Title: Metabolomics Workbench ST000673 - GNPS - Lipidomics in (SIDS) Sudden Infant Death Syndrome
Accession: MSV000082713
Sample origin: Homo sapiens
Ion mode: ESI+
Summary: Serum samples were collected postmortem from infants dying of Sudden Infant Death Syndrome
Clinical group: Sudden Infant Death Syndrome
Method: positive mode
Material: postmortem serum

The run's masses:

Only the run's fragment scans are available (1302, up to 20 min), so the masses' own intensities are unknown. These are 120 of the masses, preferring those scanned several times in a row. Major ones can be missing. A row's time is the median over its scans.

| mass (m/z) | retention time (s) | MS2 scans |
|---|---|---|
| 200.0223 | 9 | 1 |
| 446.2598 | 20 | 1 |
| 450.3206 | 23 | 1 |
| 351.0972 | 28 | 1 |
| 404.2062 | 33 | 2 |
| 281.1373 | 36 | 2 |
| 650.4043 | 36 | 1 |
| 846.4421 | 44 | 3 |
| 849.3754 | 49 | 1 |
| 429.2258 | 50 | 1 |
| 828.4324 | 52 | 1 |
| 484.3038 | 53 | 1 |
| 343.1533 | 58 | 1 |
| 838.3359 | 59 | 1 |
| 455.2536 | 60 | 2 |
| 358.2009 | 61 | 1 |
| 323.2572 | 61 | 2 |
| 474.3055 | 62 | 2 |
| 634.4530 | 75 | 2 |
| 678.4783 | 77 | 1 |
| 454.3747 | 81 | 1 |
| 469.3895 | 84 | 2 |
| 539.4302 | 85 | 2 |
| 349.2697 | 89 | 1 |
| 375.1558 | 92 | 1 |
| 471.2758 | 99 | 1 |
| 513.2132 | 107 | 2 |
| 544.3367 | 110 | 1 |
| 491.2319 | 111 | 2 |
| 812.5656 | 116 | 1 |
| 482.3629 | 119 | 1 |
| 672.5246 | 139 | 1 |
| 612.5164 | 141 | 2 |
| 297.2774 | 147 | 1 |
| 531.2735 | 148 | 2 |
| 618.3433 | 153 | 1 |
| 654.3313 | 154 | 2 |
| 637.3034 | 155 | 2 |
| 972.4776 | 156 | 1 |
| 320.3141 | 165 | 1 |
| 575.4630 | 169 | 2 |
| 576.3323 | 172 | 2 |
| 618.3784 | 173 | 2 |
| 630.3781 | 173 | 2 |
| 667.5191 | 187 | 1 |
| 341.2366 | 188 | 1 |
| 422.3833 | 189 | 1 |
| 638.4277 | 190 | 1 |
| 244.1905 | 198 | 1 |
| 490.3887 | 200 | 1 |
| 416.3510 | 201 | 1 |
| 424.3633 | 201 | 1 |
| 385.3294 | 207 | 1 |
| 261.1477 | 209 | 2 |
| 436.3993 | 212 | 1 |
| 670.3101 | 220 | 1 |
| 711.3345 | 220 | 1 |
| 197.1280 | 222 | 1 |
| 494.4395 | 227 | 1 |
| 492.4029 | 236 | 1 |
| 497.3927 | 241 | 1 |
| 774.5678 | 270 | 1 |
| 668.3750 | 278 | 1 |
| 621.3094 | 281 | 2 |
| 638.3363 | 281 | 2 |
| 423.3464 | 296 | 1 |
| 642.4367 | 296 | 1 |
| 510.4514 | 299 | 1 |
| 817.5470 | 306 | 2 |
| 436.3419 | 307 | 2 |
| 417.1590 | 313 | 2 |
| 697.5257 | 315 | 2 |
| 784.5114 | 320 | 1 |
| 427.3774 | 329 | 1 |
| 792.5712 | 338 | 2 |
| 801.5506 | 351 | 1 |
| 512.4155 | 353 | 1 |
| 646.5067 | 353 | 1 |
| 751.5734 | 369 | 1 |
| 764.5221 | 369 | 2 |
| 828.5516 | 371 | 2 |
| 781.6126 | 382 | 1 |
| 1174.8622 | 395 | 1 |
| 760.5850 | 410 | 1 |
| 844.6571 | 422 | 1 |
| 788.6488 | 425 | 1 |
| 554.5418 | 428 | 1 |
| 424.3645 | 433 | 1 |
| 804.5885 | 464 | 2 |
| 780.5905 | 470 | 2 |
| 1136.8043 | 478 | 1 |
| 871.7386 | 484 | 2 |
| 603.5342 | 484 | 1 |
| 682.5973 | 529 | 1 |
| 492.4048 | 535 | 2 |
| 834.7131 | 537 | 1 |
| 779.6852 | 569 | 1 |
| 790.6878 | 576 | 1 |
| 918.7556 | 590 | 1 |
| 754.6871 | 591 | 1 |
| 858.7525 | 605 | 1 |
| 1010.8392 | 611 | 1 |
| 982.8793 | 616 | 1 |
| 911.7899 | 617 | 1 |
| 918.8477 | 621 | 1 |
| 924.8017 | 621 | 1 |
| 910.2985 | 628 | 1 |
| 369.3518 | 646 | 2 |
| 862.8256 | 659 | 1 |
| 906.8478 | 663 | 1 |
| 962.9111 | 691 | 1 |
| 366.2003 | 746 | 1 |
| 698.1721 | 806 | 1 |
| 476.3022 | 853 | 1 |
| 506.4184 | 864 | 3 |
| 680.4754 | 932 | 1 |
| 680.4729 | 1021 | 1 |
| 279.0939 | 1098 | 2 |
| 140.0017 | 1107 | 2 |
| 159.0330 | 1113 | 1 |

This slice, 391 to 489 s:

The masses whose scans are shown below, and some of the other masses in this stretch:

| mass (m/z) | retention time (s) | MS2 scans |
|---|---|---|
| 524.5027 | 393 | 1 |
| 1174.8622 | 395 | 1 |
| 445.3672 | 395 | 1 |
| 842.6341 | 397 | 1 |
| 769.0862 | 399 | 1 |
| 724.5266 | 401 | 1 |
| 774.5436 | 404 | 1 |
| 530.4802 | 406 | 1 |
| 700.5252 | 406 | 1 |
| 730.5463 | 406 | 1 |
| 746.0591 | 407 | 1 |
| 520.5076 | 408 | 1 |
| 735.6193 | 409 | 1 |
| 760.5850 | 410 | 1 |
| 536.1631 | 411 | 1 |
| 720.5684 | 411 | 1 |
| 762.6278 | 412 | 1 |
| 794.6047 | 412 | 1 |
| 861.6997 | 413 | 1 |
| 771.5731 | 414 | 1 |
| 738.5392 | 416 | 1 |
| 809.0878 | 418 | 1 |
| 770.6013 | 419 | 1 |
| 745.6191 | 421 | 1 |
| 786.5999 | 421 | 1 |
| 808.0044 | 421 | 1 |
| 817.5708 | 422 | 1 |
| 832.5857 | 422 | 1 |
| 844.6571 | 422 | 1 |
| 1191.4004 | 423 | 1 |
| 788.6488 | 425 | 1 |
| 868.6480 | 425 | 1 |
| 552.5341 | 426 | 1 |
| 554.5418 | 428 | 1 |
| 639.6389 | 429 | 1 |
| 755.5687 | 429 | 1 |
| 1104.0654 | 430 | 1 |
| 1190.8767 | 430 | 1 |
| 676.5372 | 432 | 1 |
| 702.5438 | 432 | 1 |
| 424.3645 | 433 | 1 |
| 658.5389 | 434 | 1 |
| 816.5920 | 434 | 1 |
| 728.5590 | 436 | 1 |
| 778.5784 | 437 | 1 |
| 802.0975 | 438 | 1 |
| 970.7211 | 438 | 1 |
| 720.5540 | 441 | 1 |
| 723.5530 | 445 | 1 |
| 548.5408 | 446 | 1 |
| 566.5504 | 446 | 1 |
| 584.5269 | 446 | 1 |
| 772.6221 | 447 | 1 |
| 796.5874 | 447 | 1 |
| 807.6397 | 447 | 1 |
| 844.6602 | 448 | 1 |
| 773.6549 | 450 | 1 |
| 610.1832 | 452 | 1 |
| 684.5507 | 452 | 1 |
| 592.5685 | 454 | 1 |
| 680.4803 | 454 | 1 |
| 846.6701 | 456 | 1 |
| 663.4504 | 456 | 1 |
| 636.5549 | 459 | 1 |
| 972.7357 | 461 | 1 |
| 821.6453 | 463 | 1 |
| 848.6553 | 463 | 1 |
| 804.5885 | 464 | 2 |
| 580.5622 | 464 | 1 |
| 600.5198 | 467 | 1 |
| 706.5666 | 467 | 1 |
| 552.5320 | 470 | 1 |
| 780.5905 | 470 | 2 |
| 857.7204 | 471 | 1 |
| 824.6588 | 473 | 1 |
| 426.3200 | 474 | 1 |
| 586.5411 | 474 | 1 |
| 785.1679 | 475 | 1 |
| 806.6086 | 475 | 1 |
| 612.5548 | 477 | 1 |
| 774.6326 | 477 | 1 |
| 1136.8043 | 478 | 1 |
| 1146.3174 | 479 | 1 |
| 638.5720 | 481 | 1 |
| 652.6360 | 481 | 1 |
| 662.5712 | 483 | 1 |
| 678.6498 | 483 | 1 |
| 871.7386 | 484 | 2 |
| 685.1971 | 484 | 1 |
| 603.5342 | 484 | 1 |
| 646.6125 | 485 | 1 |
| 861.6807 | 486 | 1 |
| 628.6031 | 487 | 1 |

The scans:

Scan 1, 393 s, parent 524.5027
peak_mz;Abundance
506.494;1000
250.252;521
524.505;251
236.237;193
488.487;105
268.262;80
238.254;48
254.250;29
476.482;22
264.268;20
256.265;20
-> Tentatively the lipid Cer 33:1;O2 (C33H65NO3, [M+H]+). Confidence 0.52.
Peak assignments: 236.237 C16H30N+; 238.254 C16H32N+; 250.252 C17H32N+; 506.494 C33H64NO2+ (H2O lost); 524.505 C33H66NO3+ (precursor)

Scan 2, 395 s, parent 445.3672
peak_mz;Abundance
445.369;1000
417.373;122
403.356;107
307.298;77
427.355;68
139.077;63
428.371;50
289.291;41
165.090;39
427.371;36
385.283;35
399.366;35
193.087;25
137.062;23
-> Formula candidates: C29H49O3+, score 0.95. Under C29H49O3+: fragment formulas: 427.355 C29H47O2+, 417.373 C28H49O2+, 403.356 C27H47O2+, 307.298 C21H39O+, 193.087 C11H13O3+. Mass differences fit H2O to 427.355, CO to 417.373, C2H2O to 403.356.

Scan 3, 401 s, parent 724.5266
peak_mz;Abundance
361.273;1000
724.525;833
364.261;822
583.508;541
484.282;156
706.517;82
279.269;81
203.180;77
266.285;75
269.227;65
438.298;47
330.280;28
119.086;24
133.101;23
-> Tentatively the lipid PE O-36:5 (C41H74NO7P, [M+H]+). Confidence 0.59.
Peak assignments: 203.180 C15H23+; 266.285 C18H36N+; 269.227 C20H29+; 279.269 C19H35O+; 361.273 C23H37O3+; 364.261 C18H39NO4P+; 438.298 C21H45NO6P+; 484.282 C25H43NO6P+; 583.508 C39H67O3+; 706.517 C41H73NO6P+ (H2O lost); 724.525 C41H75NO7P+ (precursor)

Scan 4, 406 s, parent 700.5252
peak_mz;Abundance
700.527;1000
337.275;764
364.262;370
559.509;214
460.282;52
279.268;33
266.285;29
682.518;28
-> Tentatively the lipid PE O-34:3 (C39H74NO7P, [M+H]+). Confidence 0.58.
Peak assignments: 279.268 C19H35O+; 337.275 C21H37O3+; 460.282 C23H43NO6P+; 559.509 C37H67O3+; 700.527 C39H75NO7P+ (precursor)

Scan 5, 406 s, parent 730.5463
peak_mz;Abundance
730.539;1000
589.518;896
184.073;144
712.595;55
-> Formula candidates: C40H76NO10+, score 0.29.

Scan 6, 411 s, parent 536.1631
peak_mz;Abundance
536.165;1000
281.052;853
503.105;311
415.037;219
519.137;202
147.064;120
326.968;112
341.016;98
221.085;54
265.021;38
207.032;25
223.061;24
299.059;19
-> Reads as siloxane background ion. Confidence 0.95.

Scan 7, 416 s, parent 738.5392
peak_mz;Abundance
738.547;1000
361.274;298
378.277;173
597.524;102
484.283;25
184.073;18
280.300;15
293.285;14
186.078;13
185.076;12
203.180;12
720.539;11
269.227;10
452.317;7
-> Ion formula C42H77NO7P+; adduct and structure open. Confidence 1.00. Likely class: Glycerophospholipids.
Peak assignments: 184.073 C5H15NO4P+; 203.180 C15H23+; 280.300 C19H38N+; 293.285 C20H37O+; 361.274 C23H37O3+; 484.283 C25H43NO6P+; 597.524 C40H69O3+; 738.547 C42H77NO7P+ (precursor)

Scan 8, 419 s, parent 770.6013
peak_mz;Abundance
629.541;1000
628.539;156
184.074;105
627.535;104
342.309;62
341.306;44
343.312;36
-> Tentatively the lipid PC O-36:4 (C44H82NO7P, [M+H]+). What was isolated is the M+2 isotope of that ion. Confidence 0.59.

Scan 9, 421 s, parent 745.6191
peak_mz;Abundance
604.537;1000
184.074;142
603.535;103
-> Ion formula C42H86N2O6P+; adduct and structure open.

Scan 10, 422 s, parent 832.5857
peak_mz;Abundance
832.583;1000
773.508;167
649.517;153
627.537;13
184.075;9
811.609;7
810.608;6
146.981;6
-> Ion C46H84NNaO8P+, likely [M+Na]+ of C46H84NO8P; structure open. Confidence 0.80. Likely class: Glycerophospholipids.
Peak assignments: 184.075 C12H10NO+; 627.537 C41H71O4+; 773.508 C43H75NaO8P+ (C3H9N lost); 832.583 C46H84NNaO8P+ (precursor)

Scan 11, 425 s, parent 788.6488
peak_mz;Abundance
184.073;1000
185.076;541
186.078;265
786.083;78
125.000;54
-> [M+H]+ of PC O-37:1, C45H90NO7P (rule-based lipid annotation).
Peak assignments: 125.000 C2H6O4P+; 184.073 C5H15NO4P+

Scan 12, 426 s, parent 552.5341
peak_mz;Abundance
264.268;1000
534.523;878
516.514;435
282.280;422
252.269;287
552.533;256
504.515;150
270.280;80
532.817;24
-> Cer 18:1;O2/17:0, C35H69NO3, [M+H]+; ceramide by its class-specific fragments.
Peak assignments: 252.269 C17H34N+; 264.268 C18H34N+; 270.280 C17H36NO+; 282.280 C18H36NO+; 504.515 C34H66NO+ (CH4O2 lost); 516.514 C35H66NO+ (2 H2O lost); 534.523 C35H68NO2+ (H2O lost); 552.533 C35H70NO3+ (precursor)

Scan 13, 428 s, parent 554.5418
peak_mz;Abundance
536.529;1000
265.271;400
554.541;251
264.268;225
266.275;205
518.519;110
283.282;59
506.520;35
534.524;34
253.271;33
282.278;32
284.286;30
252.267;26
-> Tentative composition C35H70NO3+. What was isolated is the M+2 isotope of that ion.

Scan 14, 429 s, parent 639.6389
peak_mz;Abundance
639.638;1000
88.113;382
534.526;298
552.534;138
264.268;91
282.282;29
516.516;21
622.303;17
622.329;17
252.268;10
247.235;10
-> Formula candidates: C40H83N2O3+, score 0.44. Fragments with one fitting formula: 88.113 C5H14N+.

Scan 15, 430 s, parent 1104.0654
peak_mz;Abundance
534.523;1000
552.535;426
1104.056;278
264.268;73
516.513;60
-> Elutes with scan 12, and together they fit one molecule, C35H69NO3, as [M+H]+ there and [2M+H]+ here. That would make the ion C70H139N2O6+.

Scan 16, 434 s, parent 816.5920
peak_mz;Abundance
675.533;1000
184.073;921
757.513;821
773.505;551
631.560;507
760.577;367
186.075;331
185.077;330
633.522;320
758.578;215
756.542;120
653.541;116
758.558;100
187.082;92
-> Tentative composition C46H84NNaO7P+. Another ion of the same compound would help confirm this. Confidence 0.51.
Peak assignments: 756.542 C44H78NaO6P+•; 757.513 C43H75NaO7P+ (C3H9N lost); 758.578 C44H82NNaO5P+ (C2H2O2 lost)

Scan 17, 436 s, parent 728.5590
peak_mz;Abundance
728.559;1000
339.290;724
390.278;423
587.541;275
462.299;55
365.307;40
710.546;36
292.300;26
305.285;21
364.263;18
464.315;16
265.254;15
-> Tentatively the lipid PE O-36:3 (C41H78NO7P, [M+H]+). Confidence 0.55.
Peak assignments: 339.290 C21H39O3+; 365.307 C23H41O3+; 462.299 C23H45NO6P+; 587.541 C39H71O3+; 710.546 C41H77NO6P+ (H2O lost); 728.559 C41H79NO7P+ (precursor)

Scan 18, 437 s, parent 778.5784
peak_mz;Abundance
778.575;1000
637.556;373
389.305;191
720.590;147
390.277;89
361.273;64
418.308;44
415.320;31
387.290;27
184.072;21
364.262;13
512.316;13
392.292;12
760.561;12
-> Ion formula C45H81NO7P+; adduct and structure open. Confidence 0.99. Likely class: Glycerophospholipids.
Peak assignments: 361.273 C23H37O3+; 387.290 C25H39O3+; 389.305 C25H41O3+; 415.320 C27H43O3+; 637.556 C43H73O3+; 778.575 C45H81NO7P+ (precursor)

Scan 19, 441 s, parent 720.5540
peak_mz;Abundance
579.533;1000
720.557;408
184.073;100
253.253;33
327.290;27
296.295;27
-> Ion formula C39H79NO8P+; adduct and structure open. Confidence 1.00. Likely class: Glycerophospholipids.
Peak assignments: 184.073 C5H15NO4P+; 579.533 C37H71O4+; 720.557 C39H79NO8P+ (precursor)

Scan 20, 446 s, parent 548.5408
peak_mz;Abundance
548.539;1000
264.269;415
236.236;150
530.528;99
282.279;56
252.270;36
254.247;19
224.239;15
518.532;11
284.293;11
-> Ion formula C36H70NO2+; adduct and structure open. Confidence 1.00. Likely class: Sphingolipids.
Peak assignments: 236.236 C16H30N+; 252.270 C17H34N+; 254.247 C16H32NO+; 264.269 C18H34N+; 282.279 C18H36NO+; 530.528 C36H68NO+ (H2O lost); 548.539 C36H70NO2+ (precursor)

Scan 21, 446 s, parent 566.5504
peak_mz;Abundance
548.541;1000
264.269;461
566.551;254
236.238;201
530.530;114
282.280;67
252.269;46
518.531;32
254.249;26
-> [M+H]+ of Cer 36:1;O2, C36H71NO3 (rule-based lipid annotation).
Peak assignments: 236.238 C16H30N+; 252.269 C17H34N+; 264.269 C18H34N+; 282.280 C18H36NO+; 530.530 C36H68NO+ (2 H2O lost); 548.541 C36H70NO2+ (H2O lost); 566.551 C36H72NO3+ (precursor)

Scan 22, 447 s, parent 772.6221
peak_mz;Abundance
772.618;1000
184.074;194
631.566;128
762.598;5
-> Ion C44H87NO7P+, likely [M+H]+ of C44H86NO7P; structure open. Confidence 0.84. Likely class: Glycerophospholipids.
Peak assignments: 184.074 C5H15NO4P+; 631.566 C41H75O4+; 772.618 C44H87NO7P+ (precursor)

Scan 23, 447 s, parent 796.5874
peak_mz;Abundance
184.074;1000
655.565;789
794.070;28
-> Tentative composition C45H83NO8P+. Confidence 0.83.
Peak assignments: 184.074 C5H15NO4P+; 655.565 C43H75O4+

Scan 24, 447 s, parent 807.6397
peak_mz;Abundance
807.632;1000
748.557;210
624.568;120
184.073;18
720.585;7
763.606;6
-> Ion formula C45H89N2NaO6P+; adduct and structure open.

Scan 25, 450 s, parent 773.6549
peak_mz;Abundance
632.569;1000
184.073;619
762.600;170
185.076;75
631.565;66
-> Fragments are those of a sphingomyelin. Mass fits SM 39:1;O2, C44H89N2O6P, as [M+H]+.
Peak assignments: 184.073 C5H15NO4P+

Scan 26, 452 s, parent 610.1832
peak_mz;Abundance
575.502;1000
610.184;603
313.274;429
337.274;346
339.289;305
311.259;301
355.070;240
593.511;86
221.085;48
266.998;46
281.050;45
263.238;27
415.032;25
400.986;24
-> Reads as siloxane background ion. A better scan would help confirm this. Confidence 0.93.

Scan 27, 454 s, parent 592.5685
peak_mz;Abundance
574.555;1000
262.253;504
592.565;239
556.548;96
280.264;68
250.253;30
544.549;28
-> Tentatively the lipid Cer 38:2;O2 (C38H73NO3, [M+H]+). Confidence 0.59.
Peak assignments: 262.253 C18H32N+; 280.264 C18H34NO+; 556.548 C38H70NO+ (2 H2O lost); 574.555 C38H72NO2+ (H2O lost); 592.565 C38H74NO3+ (precursor)

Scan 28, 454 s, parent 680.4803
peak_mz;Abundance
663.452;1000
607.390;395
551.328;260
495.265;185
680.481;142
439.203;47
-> Likely Tris(2,4-di-tert-butylphenyl)phosphate, CC(C)(C)c1ccc(OP(=O)(Oc2ccc(C(C)(C)C)cc2C(C)(C)C)Oc2ccc(C(C)(C)C)cc2C(C)(C)C)c(C(C)(C)C)c1 or a close isomer (C42H63O4P, [M+NH4]+). Confidence 0.78. Likely class: Organic phosphoric acids and derivatives.
Peak assignments: 439.203 C26H32O4P+; 495.265 C30H40O4P+; 551.328 C34H48O4P+; 607.390 C38H56O4P+ (C4H11N lost); 663.452 C42H64O4P+ (NH3 lost); 680.481 C42H67NO4P+ (precursor)
Candidates for C42H63O4P [M+NH4]+, with the chance of each: Tris(2,4-di-tert-butylphenyl)phosphate, CC(C)(C)c1ccc(OP(=O)(Oc2ccc(C(C)(C)C)cc2C(C)(C)C)Oc2ccc(C(C)(C)C)cc2C(C)(C)C)c(C(C)(C)C)c1 (0.49); tris(3,5-ditert-butylphenyl) phosphate, CC(C)(C)c1cc(OP(=O)(Oc2cc(C(C)(C)C)cc(C(C)(C)C)c2)Oc2cc(C(C)(C)C)cc(C(C)(C)C)c2)cc(C(C)(C)C)c1 (0.04); not listed (0.47)

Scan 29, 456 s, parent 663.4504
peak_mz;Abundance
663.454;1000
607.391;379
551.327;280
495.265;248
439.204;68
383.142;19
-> Elutes with scan 28, and together they fit one molecule, C42H63O4P, as [M+NH4]+ there and [M+H]+ here. Neutral formula C42H63O4P ([M+H]+); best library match Tris(2,4-di-tert-butylphenyl)phosphate, SMILES CC(C)(C)c1ccc(OP(=O)(Oc2ccc(C(C)(C)C)cc2C(C)(C)C)Oc2ccc(C(C)(C)C)cc2C(C)(C)C)c(C(C)(C)C)c1.
Peak assignments: 383.142 C22H24O4P+; 439.204 C26H32O4P+; 495.265 C30H40O4P+; 551.327 C34H48O4P+; 607.391 C38H56O4P+ (C4H8 lost); 663.454 C42H64O4P+ (precursor)

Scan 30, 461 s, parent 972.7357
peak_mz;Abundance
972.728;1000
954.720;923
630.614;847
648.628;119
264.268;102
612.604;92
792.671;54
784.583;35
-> Ion C54H102NO13+; neutral C54H101NO13, RDBE 5; structure open.
Peak assignments: 264.268 C18H34N+; 648.628 C42H82NO3+; 792.671 C48H90NO7+; 954.720 C54H100NO12+ (H2O lost); 972.728 C54H102NO13+ (precursor)

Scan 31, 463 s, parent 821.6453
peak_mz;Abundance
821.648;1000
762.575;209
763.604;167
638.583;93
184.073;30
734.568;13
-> Likely the lipid SM 41:2;O2 (C46H91N2O6P, [M+Na]+). Confidence 0.90.
Peak assignments: 638.583 C41H77NNaO2+; 762.575 C43H82NNaO6P+ (C3H9N lost); 821.648 C46H91N2NaO6P+ (precursor)

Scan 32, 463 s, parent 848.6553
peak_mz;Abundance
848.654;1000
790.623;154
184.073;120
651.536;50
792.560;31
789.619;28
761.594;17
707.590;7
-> Lipid: PC O-42:6 (C50H90NO7P, [M+H]+). Only the total of carbons and double bonds is known.
Peak assignments: 184.073 C5H15NO4P+; 789.619 C48H86O6P+ (C2H5NO lost); 790.623 C48H87O6P+•; 848.654 C50H91NO7P+ (precursor)

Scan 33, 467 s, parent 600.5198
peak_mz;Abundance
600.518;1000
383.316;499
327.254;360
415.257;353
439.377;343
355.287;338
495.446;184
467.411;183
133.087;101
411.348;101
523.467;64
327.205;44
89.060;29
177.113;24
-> Ion formula C35H70NO6+; adduct and structure open. Confidence 1.00. Likely class: Glycerolipids.
Peak assignments: 327.254 C19H35O4+; 355.287 C21H39O4+; 383.316 C23H43O4+; 411.348 C25H47O4+; 439.377 C27H51O4+; 467.411 C29H55O4+; 495.446 C34H57NO+•; 600.518 C35H70NO6+ (precursor)

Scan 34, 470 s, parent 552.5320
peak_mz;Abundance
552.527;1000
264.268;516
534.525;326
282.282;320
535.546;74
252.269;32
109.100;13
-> Lipid Cer 18:1;O2/17:0 (C35H69NO3, [M+H]+), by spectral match. (ceramide).
Peak assignments: 252.269 C17H34N+; 264.268 C18H34N+; 534.525 C35H68NO2+ (H2O lost)

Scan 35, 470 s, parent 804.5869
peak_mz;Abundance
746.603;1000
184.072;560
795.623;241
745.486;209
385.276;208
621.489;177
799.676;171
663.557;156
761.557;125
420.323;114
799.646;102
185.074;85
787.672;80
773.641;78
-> Tentative composition C47H83NO7P+. A better scan would help confirm this.

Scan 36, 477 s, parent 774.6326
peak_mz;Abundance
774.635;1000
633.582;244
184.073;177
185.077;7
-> [M+H]+ of PC O-36:1, C44H88NO7P. Confidence 0.97.
Peak assignments: 184.073 C5H15NO4P+; 633.582 C41H77O4+; 774.635 C44H89NO7P+ (precursor)

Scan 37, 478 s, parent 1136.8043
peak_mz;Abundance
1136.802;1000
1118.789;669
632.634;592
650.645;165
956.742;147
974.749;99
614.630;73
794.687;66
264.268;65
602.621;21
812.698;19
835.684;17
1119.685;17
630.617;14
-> Ion C60H114NO18+, likely [M+H]+ of C60H113NO18; structure open. Confidence 0.97. Likely class: Sphingolipids.
Peak assignments: 264.268 C18H34N+; 632.634 C42H82NO2+; 650.645 C42H84NO3+; 794.687 C48H92NO7+; 956.742 C54H102NO12+; 974.749 C54H104NO13+; 1118.789 C60H112NO17+ (H2O lost); 1136.802 C60H114NO18+ (precursor)
Candidates for C60H113NO18 [M+H]+, with the chance of each: CCCCCCCCCCCCCC=CC(O)C(COC1OC(COC2OC(CO)C(OC3OC(CO)C(O)C(O)C3O)C(O)C2O)C(O)C(O)C1O)NC(=O)CCCCCCCCCCCCCCCCCCCCCCC (0.23); CCCCCCCCCCCCCC=CC(O)C(COC1OC(CO)C(O)C(OC2OC(CO)C(O)C(O)C2O)C1OC1OC(CO)C(O)C(O)C1O)NC(=O)CCCCCCCCCCCCCCCCCCCCCCC (0.12); CCCCCCCCCCCCCC=CC(O)C(COC1OC(CO)C(OC2OC(CO)C(OC3OC(CO)C(O)C(O)C3O)C(O)C2O)C(O)C1O)NC(=O)CCCCCCCCCCCCCCCCCCCCCCC (0.12); iGb3Cer d18:1/24:0, CCCCCCCCCCCCCC=CC(O)C(COC1OC(CO)C(OC2OC(CO)C(O)C(OC3OC(CO)C(O)C(O)C3O)C2O)C(O)C1O)NC(=O)CCCCCCCCCCCCCCCCCCCCCCC (0.05); not listed (0.48)

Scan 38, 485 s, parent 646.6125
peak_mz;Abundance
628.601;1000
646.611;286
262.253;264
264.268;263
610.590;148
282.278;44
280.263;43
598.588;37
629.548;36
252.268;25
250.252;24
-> Ion formula C42H80NO3+; adduct and structure open. Confidence 0.99. Likely class: Sphingolipids.
Peak assignments: 262.253 C18H32N+; 264.268 C18H34N+; 280.263 C18H34NO+; 282.278 C18H36NO+; 610.590 C42H76NO+ (2 H2O lost); 628.601 C42H78NO2+ (H2O lost); 646.611 C42H80NO3+ (precursor)

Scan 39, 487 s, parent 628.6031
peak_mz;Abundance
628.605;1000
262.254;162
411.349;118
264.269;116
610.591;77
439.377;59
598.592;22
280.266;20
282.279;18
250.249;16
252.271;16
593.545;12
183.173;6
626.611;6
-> Ion formula C42H78NO2+; adduct and structure open. Confidence 0.99.
Peak assignments: 262.254 C18H32N+; 264.269 C18H34N+; 282.279 C18H36NO+; 598.592 C41H76NO+ (CH2O lost); 610.591 C42H76NO+ (H2O lost); 628.605 C42H78NO2+ (precursor)

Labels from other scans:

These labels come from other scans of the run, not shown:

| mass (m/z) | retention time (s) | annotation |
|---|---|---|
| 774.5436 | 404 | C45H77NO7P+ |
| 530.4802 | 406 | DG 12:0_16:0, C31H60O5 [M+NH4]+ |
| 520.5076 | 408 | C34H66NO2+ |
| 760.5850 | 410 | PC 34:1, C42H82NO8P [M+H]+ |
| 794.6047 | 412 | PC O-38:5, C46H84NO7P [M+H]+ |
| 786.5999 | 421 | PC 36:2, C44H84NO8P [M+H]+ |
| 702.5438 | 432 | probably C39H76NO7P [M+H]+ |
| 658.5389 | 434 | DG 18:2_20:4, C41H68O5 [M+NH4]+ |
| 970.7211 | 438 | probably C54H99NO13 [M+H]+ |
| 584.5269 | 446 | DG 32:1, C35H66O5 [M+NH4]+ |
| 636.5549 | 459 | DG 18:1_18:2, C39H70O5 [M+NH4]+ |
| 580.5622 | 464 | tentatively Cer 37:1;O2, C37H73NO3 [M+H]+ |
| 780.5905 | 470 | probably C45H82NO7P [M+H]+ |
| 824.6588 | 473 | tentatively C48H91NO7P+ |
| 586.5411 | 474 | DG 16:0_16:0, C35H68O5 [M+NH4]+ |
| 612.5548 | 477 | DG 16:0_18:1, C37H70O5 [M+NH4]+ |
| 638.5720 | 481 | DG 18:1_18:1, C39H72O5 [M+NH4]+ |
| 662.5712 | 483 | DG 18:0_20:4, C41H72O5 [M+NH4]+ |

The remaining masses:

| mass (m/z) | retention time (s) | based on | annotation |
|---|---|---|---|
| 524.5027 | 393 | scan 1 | tentatively Cer 33:1;O2, C33H65NO3 [M+H]+ |
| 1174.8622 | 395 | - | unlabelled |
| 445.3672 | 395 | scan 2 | unlabelled |
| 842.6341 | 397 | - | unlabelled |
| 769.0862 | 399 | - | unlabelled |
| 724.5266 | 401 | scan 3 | tentatively PE O-36:5, C41H74NO7P [M+H]+ |
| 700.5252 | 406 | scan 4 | tentatively PE O-34:3, C39H74NO7P [M+H]+ |
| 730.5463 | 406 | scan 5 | unlabelled |
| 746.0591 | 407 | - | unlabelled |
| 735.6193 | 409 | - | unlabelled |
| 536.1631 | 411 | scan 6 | probably a siloxane background ion |
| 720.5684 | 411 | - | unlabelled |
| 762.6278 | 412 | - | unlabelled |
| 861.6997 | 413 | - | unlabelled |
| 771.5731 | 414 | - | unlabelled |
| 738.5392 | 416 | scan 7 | C42H77NO7P+ |
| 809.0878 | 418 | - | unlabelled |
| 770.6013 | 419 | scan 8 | perhaps an isotope peak of C44H83NO7P+ |
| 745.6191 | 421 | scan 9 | probably C42H86N2O6P+ |
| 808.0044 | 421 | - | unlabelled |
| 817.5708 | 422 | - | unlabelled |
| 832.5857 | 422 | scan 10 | probably C46H84NO8P [M+Na]+ |
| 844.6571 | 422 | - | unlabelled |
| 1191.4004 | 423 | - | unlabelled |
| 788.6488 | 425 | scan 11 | PC O-37:1, C45H90NO7P [M+H]+ |
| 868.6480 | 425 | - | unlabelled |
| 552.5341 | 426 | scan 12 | Cer 18:1;O2/17:0, C35H69NO3 [M+H]+ |
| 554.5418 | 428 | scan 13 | perhaps an isotope peak of C35H70NO3+ |
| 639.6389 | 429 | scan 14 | unlabelled |
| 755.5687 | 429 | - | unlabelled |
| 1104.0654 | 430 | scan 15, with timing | probably [2M+H]+ of the molecule that gives 552.5341 (Cer 18:1;O2/17:0) |
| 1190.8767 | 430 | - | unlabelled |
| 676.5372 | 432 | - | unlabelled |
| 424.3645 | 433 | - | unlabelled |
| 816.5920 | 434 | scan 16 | tentatively C46H84NNaO7P+ |
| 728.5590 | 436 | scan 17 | tentatively PE O-36:3, C41H78NO7P [M+H]+ |
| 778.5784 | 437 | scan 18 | C45H81NO7P+ |
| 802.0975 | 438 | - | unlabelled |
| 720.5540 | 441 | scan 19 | C39H79NO8P+ |
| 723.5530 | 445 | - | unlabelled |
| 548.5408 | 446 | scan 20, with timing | probably [M+H-H2O]+ of the molecule that gives 566.5504 (Cer 36:1;O2) |
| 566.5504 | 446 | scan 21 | Cer 36:1;O2, C36H71NO3 [M+H]+ |
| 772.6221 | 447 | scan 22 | probably C44H86NO7P [M+H]+ |
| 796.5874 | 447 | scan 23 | tentatively C45H83NO8P+ |
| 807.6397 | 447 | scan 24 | probably C45H89N2NaO6P+ |
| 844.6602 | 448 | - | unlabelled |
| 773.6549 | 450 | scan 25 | SM 39:1;O2, C44H89N2O6P [M+H]+ |
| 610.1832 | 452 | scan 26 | probably a siloxane background ion |
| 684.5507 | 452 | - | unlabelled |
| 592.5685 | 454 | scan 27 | tentatively Cer 38:2;O2, C38H73NO3 [M+H]+ |
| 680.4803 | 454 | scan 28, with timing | probably [M+NH4]+ of the molecule that gives 663.4504 (putatively Tris(2,4-di-tert-butylphenyl)phosphate), usually a lab contaminant |
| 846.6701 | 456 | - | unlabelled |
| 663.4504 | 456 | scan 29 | putatively Tris(2,4-di-tert-butylphenyl)phosphate, C42H63O4P [M+H]+, usually a lab contaminant |
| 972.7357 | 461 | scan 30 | C54H102NO13+ |
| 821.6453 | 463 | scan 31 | likely SM 41:2;O2, C46H91N2O6P [M+Na]+ |
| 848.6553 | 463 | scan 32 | PC O-42:6, C50H90NO7P [M+H]+ |
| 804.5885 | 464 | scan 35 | tentatively C47H83NO7P+ |
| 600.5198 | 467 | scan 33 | C35H70NO6+ |
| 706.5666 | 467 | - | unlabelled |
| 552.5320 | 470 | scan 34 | putatively Cer 18:1;O2/17:0, C35H69NO3 [M+H]+ |
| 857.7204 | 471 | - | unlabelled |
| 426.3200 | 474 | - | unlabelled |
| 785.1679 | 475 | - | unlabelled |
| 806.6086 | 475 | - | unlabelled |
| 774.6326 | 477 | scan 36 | PC O-36:1, C44H88NO7P [M+H]+ |
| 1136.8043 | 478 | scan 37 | probably C60H113NO18 [M+H]+ |
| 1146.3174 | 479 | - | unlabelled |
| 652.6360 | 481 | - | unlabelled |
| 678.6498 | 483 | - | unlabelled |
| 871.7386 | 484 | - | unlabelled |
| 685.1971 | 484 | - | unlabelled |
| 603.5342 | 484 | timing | probably [M+H-H2O]+ of the molecule that gives 638.5720 (DG 18:1_18:1) |
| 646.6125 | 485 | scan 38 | C42H80NO3+ |
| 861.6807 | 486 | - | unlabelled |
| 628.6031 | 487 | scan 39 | C42H78NO2+ |

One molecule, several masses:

- At 426 s, 2 masses probably come from one molecule, Cer 18:1;O2/17:0 (C35H69NO3): 552.5341 [M+H]+ and 1104.0654 [2M+H]+.
- At 446 s, 2 masses probably come from one molecule, Cer 36:1;O2 (C36H71NO3): 566.5504 [M+H]+ and 548.5408 [M+H-H2O]+.
- At 456 s, 2 masses probably come from one molecule, putatively Tris(2,4-di-tert-butylphenyl)phosphate (C42H63O4P), usually a lab contaminant: 663.4504 [M+H]+ and 680.4803 [M+NH4]+.
- At 481 s, 2 masses probably come from one molecule, DG 18:1_18:1 (C39H72O5): 638.5720 [M+NH4]+ and 603.5342 [M+H-H2O]+.